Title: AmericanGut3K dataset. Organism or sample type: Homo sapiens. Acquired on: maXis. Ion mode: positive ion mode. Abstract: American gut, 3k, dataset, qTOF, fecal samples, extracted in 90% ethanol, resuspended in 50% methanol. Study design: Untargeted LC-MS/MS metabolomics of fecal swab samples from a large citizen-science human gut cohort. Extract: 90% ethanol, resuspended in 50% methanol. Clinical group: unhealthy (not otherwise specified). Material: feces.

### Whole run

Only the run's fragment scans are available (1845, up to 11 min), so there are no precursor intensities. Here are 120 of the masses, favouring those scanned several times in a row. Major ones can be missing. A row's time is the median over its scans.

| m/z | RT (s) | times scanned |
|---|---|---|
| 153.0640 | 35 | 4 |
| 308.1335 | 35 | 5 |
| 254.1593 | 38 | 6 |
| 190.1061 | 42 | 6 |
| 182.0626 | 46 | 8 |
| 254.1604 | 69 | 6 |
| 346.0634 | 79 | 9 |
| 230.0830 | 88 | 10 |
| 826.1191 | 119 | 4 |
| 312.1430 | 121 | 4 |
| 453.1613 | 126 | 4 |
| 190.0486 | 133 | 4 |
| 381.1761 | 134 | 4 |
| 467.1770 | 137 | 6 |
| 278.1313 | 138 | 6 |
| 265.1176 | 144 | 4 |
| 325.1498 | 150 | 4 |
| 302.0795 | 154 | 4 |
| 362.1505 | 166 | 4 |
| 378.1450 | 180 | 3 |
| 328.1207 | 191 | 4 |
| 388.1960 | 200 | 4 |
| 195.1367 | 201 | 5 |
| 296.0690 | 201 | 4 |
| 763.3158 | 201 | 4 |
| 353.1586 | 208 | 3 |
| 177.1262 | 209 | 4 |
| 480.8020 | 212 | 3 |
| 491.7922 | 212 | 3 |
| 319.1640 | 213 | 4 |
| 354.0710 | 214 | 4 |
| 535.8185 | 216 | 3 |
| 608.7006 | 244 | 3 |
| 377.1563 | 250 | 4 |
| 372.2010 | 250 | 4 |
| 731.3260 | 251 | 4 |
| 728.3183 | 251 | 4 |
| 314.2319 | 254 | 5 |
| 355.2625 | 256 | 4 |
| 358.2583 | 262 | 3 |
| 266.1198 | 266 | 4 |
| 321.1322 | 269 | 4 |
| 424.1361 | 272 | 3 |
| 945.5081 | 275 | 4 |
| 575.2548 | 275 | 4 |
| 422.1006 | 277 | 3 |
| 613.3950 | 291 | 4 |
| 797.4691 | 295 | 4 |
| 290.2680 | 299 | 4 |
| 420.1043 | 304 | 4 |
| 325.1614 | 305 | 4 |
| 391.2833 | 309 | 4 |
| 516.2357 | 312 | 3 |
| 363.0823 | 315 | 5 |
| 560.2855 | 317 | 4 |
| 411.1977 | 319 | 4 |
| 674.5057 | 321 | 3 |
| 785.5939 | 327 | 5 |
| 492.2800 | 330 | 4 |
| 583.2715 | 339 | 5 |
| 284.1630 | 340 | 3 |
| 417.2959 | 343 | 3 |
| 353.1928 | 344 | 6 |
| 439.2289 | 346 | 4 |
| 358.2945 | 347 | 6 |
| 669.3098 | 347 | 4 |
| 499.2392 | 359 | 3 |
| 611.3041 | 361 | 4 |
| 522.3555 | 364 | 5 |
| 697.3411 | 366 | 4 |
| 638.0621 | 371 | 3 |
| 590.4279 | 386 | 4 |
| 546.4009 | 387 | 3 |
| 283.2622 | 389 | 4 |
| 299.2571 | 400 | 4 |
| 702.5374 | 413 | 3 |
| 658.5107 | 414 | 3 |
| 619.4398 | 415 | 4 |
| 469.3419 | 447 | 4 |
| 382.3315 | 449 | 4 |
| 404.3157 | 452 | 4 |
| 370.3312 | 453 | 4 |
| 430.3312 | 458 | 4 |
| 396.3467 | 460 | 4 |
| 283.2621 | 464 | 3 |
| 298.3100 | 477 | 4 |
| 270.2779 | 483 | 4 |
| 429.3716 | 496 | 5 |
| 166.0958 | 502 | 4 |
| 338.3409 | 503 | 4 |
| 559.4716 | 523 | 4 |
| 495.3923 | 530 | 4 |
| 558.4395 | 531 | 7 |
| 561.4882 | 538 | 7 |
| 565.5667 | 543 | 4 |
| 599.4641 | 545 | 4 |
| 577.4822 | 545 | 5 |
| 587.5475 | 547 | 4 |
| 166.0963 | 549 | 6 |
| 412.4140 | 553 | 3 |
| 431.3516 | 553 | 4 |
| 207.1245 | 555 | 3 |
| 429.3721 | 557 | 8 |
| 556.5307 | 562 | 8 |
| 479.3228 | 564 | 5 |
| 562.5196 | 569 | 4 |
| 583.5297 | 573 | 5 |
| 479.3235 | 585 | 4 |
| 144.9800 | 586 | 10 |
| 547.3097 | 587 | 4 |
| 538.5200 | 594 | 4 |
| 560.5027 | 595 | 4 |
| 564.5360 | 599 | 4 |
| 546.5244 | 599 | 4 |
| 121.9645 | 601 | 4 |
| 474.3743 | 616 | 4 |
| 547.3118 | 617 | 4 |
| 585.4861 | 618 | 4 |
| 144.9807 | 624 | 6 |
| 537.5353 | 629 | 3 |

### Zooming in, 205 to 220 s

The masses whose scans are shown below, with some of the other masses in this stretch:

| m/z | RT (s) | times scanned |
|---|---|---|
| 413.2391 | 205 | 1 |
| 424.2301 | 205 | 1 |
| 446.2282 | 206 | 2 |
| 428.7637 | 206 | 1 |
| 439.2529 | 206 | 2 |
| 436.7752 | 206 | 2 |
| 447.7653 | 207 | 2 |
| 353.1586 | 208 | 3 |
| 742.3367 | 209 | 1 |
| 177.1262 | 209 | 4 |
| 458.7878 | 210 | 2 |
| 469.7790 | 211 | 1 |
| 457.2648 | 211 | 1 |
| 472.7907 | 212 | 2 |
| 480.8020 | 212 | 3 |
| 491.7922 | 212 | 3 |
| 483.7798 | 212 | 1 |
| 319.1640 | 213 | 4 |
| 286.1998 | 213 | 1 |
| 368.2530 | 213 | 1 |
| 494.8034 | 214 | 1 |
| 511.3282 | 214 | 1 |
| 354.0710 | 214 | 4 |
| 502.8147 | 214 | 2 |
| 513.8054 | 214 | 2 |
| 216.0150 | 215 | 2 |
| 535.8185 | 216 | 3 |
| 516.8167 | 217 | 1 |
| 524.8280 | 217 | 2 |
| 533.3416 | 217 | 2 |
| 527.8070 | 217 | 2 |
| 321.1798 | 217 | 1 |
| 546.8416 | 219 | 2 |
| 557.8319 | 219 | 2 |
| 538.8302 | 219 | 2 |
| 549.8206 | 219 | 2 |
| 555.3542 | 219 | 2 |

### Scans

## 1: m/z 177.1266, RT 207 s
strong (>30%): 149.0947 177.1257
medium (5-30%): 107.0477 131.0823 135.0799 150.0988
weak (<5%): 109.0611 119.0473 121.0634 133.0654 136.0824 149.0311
The ion is C12H17O+.
Fragment ions:
- 107.0477 C7H7O+ (C5H10 lost)
- 119.0473 C8H7O+ (C4H10 lost)
- 135.0799 C9H11O+ (C3H6 lost)
- 149.0947 C10H13O+ (C2H4 lost)
- 177.1257 C12H17O+ (precursor)

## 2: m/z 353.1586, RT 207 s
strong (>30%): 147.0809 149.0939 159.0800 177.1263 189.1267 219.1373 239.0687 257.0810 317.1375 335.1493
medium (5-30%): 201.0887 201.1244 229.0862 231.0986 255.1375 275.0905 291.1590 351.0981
Ion formula probably C18H25O7+.
Fragment ions:
- 149.0939 C10H13O+
- 159.0800 C11H11O+
- 177.1263 C12H17O+
- 189.1267 C13H17O+
- 201.0887 C13H13O2+
- 201.1244 C14H17O+
- 219.1373 C14H19O2+
- 231.0986 C14H15O3+
- 239.0687 C15H11O3+
- 255.1375 C17H19O2+
- 257.0810 C15H13O4+
- 275.0905 C15H15O5+
- 291.1590 C17H23O4+ (CH2O3 lost)
- 317.1375 C18H21O5+ (2 H2O lost)
- 335.1493 C18H23O6+ (H2O lost)

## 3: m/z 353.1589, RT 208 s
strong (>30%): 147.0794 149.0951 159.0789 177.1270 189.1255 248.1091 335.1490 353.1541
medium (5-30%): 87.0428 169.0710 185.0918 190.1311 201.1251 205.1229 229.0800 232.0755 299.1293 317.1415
Mass differences fit H2O to 335.1490, C6H8O6 to 177.1270. Fragments with one fitting formula: 87.0428 C4H7O2+.

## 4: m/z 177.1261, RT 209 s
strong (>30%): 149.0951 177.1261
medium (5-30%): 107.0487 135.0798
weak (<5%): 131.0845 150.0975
The ion is C12H17O+.
Fragment ions:
- 107.0487 C7H7O+ (C5H10 lost)
- 135.0798 C9H11O+ (C3H6 lost)
- 149.0951 C10H13O+ (C2H4 lost)
- 177.1261 C12H17O+ (precursor)

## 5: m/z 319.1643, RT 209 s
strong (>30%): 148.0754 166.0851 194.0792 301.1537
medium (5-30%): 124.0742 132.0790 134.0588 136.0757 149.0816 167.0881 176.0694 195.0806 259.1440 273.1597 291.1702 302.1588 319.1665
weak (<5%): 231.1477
Likely formula C17H22N2O4 ([M+H]+, ion C17H23N2O4+).
Fragment ions:
- 124.0742 C7H10NO+
- 132.0790 C9H10N+
- 134.0588 C8H8NO+
- 136.0757 C8H10NO+
- 148.0754 C9H10NO+
- 166.0851 C9H12NO2+
- 176.0694 C10H10NO2+
- 194.0792 C10H12NO3+
- 231.1477 C14H19N2O+ (C3H4O3 lost)
- 259.1440 C15H19N2O2+ (C2H4O2 lost)
- 273.1597 C16H21N2O2+ (CH2O2 lost)
- 291.1702 C16H23N2O3+ (CO lost)
- 301.1537 C17H21N2O3+ (H2O lost)

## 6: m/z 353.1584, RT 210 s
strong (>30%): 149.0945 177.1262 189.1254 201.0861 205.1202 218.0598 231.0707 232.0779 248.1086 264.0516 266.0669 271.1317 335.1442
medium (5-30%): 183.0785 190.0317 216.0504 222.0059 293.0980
Mass differences fit H2O to 335.1442, C6H8O6 to 177.1262.

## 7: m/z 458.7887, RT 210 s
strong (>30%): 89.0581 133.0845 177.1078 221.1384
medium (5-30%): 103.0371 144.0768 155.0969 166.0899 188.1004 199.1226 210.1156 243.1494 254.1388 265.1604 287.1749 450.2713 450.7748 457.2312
Fragments with one fitting formula: 103.0371 C4H7O3+, 89.0581 C4H9O2+. Often a marker: 89.0581 (polyethylene glycol unit); isomers are possible.

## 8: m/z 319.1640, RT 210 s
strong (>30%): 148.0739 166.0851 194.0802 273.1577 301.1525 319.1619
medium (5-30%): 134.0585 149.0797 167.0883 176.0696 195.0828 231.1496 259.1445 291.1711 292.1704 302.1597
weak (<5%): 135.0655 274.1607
Likely formula C17H22N2O4 ([M+H]+, ion C17H23N2O4+).
Fragment ions:
- 134.0585 C8H8NO+
- 135.0655 C5H11O4+
- 148.0739 C9H10NO+
- 166.0851 C9H12NO2+
- 176.0696 C10H10NO2+
- 194.0802 C10H12NO3+
- 231.1496 C14H19N2O+ (C3H4O3 lost)
- 259.1445 C15H19N2O2+ (C2H4O2 lost)
- 273.1577 C16H21N2O2+ (CH2O2 lost)
- 301.1525 C17H21N2O3+ (H2O lost)
- 319.1619 C17H23N2O4+ (precursor)

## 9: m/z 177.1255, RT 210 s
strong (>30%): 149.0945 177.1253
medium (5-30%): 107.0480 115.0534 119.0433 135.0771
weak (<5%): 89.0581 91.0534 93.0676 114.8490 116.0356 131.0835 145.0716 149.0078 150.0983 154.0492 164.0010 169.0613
Mass differences fit C2H4 to 149.0945, C3H6 to 135.0771. Tentative formulas, best first: C12H17O+ 0.50. Under C12H17O+: fragments: 149.0945 C10H13O+, 131.0835 C10H11+, 115.0534 C9H7+, 107.0480 C7H7O+, 93.0676 C7H9+.

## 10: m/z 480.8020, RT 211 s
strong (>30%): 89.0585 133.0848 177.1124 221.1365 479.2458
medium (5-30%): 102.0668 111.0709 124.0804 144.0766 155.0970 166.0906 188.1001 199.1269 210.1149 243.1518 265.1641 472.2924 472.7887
Fragments with one fitting formula: 89.0585 C4H9O2+. Often a marker: 89.0585 (polyethylene glycol unit); isomers are possible.

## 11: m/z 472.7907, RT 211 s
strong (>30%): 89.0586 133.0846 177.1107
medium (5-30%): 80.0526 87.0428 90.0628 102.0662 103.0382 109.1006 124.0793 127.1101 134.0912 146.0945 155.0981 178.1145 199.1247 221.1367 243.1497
Fragments with one fitting formula: 109.1006 C8H13+, 103.0382 C4H7O3+, 89.0586 C4H9O2+, 87.0428 C4H7O2+. Often a marker: 89.0586 (polyethylene glycol unit); isomers are possible.

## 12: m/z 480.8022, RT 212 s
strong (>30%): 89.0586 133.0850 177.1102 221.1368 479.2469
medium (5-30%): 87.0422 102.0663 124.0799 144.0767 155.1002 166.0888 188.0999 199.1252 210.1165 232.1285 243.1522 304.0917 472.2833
Fragments with one fitting formula: 89.0586 C4H9O2+, 87.0422 C4H7O2+. Often a marker: 89.0586 (polyethylene glycol unit); isomers are possible.

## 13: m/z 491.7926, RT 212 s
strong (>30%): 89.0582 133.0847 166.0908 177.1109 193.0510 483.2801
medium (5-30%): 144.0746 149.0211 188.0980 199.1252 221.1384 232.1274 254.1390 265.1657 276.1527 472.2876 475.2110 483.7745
Fragments with one fitting formula: 89.0582 C4H9O2+. Often a marker: 89.0582 (polyethylene glycol unit); isomers are possible.

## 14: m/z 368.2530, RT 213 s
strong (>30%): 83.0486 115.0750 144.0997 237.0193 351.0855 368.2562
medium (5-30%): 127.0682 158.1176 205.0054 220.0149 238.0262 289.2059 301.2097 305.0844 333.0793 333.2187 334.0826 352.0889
Ion formula probably C19H34N3O4+.

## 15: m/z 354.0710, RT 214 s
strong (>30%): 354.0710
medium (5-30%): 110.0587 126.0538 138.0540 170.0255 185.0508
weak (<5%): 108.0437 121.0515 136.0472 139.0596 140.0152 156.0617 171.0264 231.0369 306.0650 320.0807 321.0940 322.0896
Level 2: 4'-O-Demethyl pantoprazole sulfide | C15H13F2N3O3S | [M+H]+ | COc1c(CSc2nc3ccc(OC(F)F)cc3[nH]2)[nH]ccc1=O.
Fragment ions:
- 306.0650 C14H10F2N3O3+ (CH4S lost)
- 320.0807 C15H12F2N3O3+ (H2S lost)
- 354.0710 C15H14F2N3O3S+ (precursor)

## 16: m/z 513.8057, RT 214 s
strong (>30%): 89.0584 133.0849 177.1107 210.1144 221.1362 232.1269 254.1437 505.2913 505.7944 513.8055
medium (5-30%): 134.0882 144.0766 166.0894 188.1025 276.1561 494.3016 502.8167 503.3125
Fragments with one fitting formula: 89.0584 C4H9O2+. Often a marker: 89.0584 (polyethylene glycol unit); isomers are possible.

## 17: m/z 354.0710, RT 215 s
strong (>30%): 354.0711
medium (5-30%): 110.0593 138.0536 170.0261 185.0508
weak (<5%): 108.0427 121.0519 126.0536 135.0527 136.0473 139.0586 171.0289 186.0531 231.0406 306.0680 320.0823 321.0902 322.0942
Neutral formula C15H13F2N3O3S ([M+H]+); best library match 4'-O-Demethyl pantoprazole sulfide, SMILES COc1c(CSc2nc3ccc(OC(F)F)cc3[nH]2)[nH]ccc1=O.
Fragment ions:
- 108.0427 C6H6NO+
- 320.0823 C15H12F2N3O3+ (H2S lost)
- 354.0711 C15H14F2N3O3S+ (precursor)

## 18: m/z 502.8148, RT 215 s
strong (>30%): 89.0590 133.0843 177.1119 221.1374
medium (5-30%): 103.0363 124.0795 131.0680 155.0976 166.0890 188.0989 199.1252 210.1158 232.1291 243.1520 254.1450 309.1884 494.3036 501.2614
Fragments with one fitting formula: 89.0590 C4H9O2+. Often a marker: 89.0590 (polyethylene glycol unit); isomers are possible.

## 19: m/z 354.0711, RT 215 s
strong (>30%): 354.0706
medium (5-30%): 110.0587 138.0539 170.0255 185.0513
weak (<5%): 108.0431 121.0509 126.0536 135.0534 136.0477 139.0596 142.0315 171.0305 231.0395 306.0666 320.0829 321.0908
C15H13F2N3O3S, seen as [M+H]+. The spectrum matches 4'-O-Demethyl pantoprazole sulfide, COc1c(CSc2nc3ccc(OC(F)F)cc3[nH]2)[nH]ccc1=O (MSI level 2).
Fragment ions:
- 231.0395 C9H9F2N2OS+
- 306.0666 C14H10F2N3O3+ (CH4S lost)
- 320.0829 C15H12F2N3O3+ (H2S lost)
- 354.0706 C15H14F2N3O3S+ (precursor)

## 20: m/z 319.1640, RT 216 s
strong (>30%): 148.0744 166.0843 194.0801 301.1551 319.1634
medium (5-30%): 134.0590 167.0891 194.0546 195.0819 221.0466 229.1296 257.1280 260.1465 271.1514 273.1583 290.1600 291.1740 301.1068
Likely formula C17H22N2O4 ([M+H]+, ion C17H23N2O4+).
Fragment ions:
- 134.0590 C8H8NO+
- 148.0744 C9H10NO+
- 166.0843 C9H12NO2+
- 194.0801 C10H12NO3+
- 257.1280 C15H17N2O2+ (C2H6O2 lost)
- 273.1583 C16H21N2O2+ (CH2O2 lost)
- 301.1551 C17H21N2O3+ (H2O lost)
- 319.1634 C17H23N2O4+ (precursor)

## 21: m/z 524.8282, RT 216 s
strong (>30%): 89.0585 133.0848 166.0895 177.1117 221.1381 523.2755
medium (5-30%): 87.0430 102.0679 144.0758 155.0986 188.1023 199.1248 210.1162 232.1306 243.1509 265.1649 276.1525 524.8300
Fragments with one fitting formula: 89.0585 C4H9O2+, 87.0430 C4H7O2+. Often a marker: 89.0585 (polyethylene glycol unit); isomers are possible.

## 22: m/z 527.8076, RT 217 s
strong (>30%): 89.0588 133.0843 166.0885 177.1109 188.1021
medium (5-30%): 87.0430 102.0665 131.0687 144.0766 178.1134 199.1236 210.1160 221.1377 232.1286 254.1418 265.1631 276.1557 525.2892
Fragments with one fitting formula: 89.0588 C4H9O2+, 87.0430 C4H7O2+. Often a marker: 89.0588 (polyethylene glycol unit); isomers are possible.

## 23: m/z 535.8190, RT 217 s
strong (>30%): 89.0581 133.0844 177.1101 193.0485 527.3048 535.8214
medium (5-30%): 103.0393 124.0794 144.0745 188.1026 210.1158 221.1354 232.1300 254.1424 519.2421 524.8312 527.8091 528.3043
Fragments with one fitting formula: 89.0581 C4H9O2+. Often a marker: 89.0581 (polyethylene glycol unit); isomers are possible.

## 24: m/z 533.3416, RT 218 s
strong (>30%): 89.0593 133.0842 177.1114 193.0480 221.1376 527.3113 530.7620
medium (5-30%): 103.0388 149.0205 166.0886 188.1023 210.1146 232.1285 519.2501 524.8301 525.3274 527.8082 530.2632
Fragments with one fitting formula: 89.0593 C4H9O2+. Often a marker: 89.0593 (polyethylene glycol unit); isomers are possible.

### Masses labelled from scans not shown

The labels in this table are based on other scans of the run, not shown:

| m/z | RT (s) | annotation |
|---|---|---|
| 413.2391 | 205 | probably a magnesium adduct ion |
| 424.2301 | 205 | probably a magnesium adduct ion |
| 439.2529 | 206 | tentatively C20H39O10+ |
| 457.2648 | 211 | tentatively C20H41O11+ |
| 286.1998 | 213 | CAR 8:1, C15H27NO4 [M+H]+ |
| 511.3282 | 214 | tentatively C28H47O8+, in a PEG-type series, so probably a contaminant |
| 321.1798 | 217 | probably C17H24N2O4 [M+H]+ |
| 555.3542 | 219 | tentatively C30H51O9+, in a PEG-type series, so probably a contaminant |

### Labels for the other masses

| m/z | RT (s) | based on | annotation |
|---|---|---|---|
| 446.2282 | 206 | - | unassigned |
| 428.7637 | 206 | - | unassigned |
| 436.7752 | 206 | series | probably a PEG-type polymer or detergent, in a series with steps of C2H4O |
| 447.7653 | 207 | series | probably a PEG-type polymer or detergent, in a series with steps of C2H4O |
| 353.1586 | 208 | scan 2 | tentatively C18H25O7+ |
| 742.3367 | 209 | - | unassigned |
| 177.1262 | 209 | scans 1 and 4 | C12H17O+ |
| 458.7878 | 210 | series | probably a PEG-type polymer or detergent, in a series with steps of C2H4O |
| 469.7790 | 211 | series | probably a PEG-type polymer or detergent, in a series with steps of C2H4O |
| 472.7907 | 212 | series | probably a PEG-type polymer or detergent, in a series with steps of C2H4O |
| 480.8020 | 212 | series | probably a PEG-type polymer or detergent, in a series with steps of C2H4O |
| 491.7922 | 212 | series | probably a PEG-type polymer or detergent, in a series with steps of C2H4O |
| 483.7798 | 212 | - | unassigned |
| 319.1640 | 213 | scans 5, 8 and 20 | probably C17H22N2O4 [M+H]+ |
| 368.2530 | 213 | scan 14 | tentatively C19H34N3O4+ |
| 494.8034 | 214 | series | probably a PEG-type polymer or detergent, in a series with steps of C2H4O |
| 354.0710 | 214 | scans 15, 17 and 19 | putatively 4'-O-Demethyl pantoprazole sulfide, C15H13F2N3O3S [M+H]+ |
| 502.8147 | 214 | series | probably a PEG-type polymer or detergent, in a series with steps of C2H4O |
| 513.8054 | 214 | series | probably a PEG-type polymer or detergent, in a series with steps of C2H4O |
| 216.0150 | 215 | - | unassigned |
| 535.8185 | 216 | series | probably a PEG-type polymer or detergent, in a series with steps of C2H4O |
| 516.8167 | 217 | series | probably a PEG-type polymer or detergent, in a series with steps of C2H4O |
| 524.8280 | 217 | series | probably a PEG-type polymer or detergent, in a series with steps of C2H4O |
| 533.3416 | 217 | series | probably a PEG-type polymer or detergent, in a series with steps of C2H4O |
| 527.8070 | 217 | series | probably a PEG-type polymer or detergent, in a series with steps of C2H4O |
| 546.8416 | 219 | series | probably a PEG-type polymer or detergent, in a series with steps of C2H4O |
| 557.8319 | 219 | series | probably a PEG-type polymer or detergent, in a series with steps of C2H4O |
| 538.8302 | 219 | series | probably a PEG-type polymer or detergent, in a series with steps of C2H4O |
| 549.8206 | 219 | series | probably a PEG-type polymer or detergent, in a series with steps of C2H4O |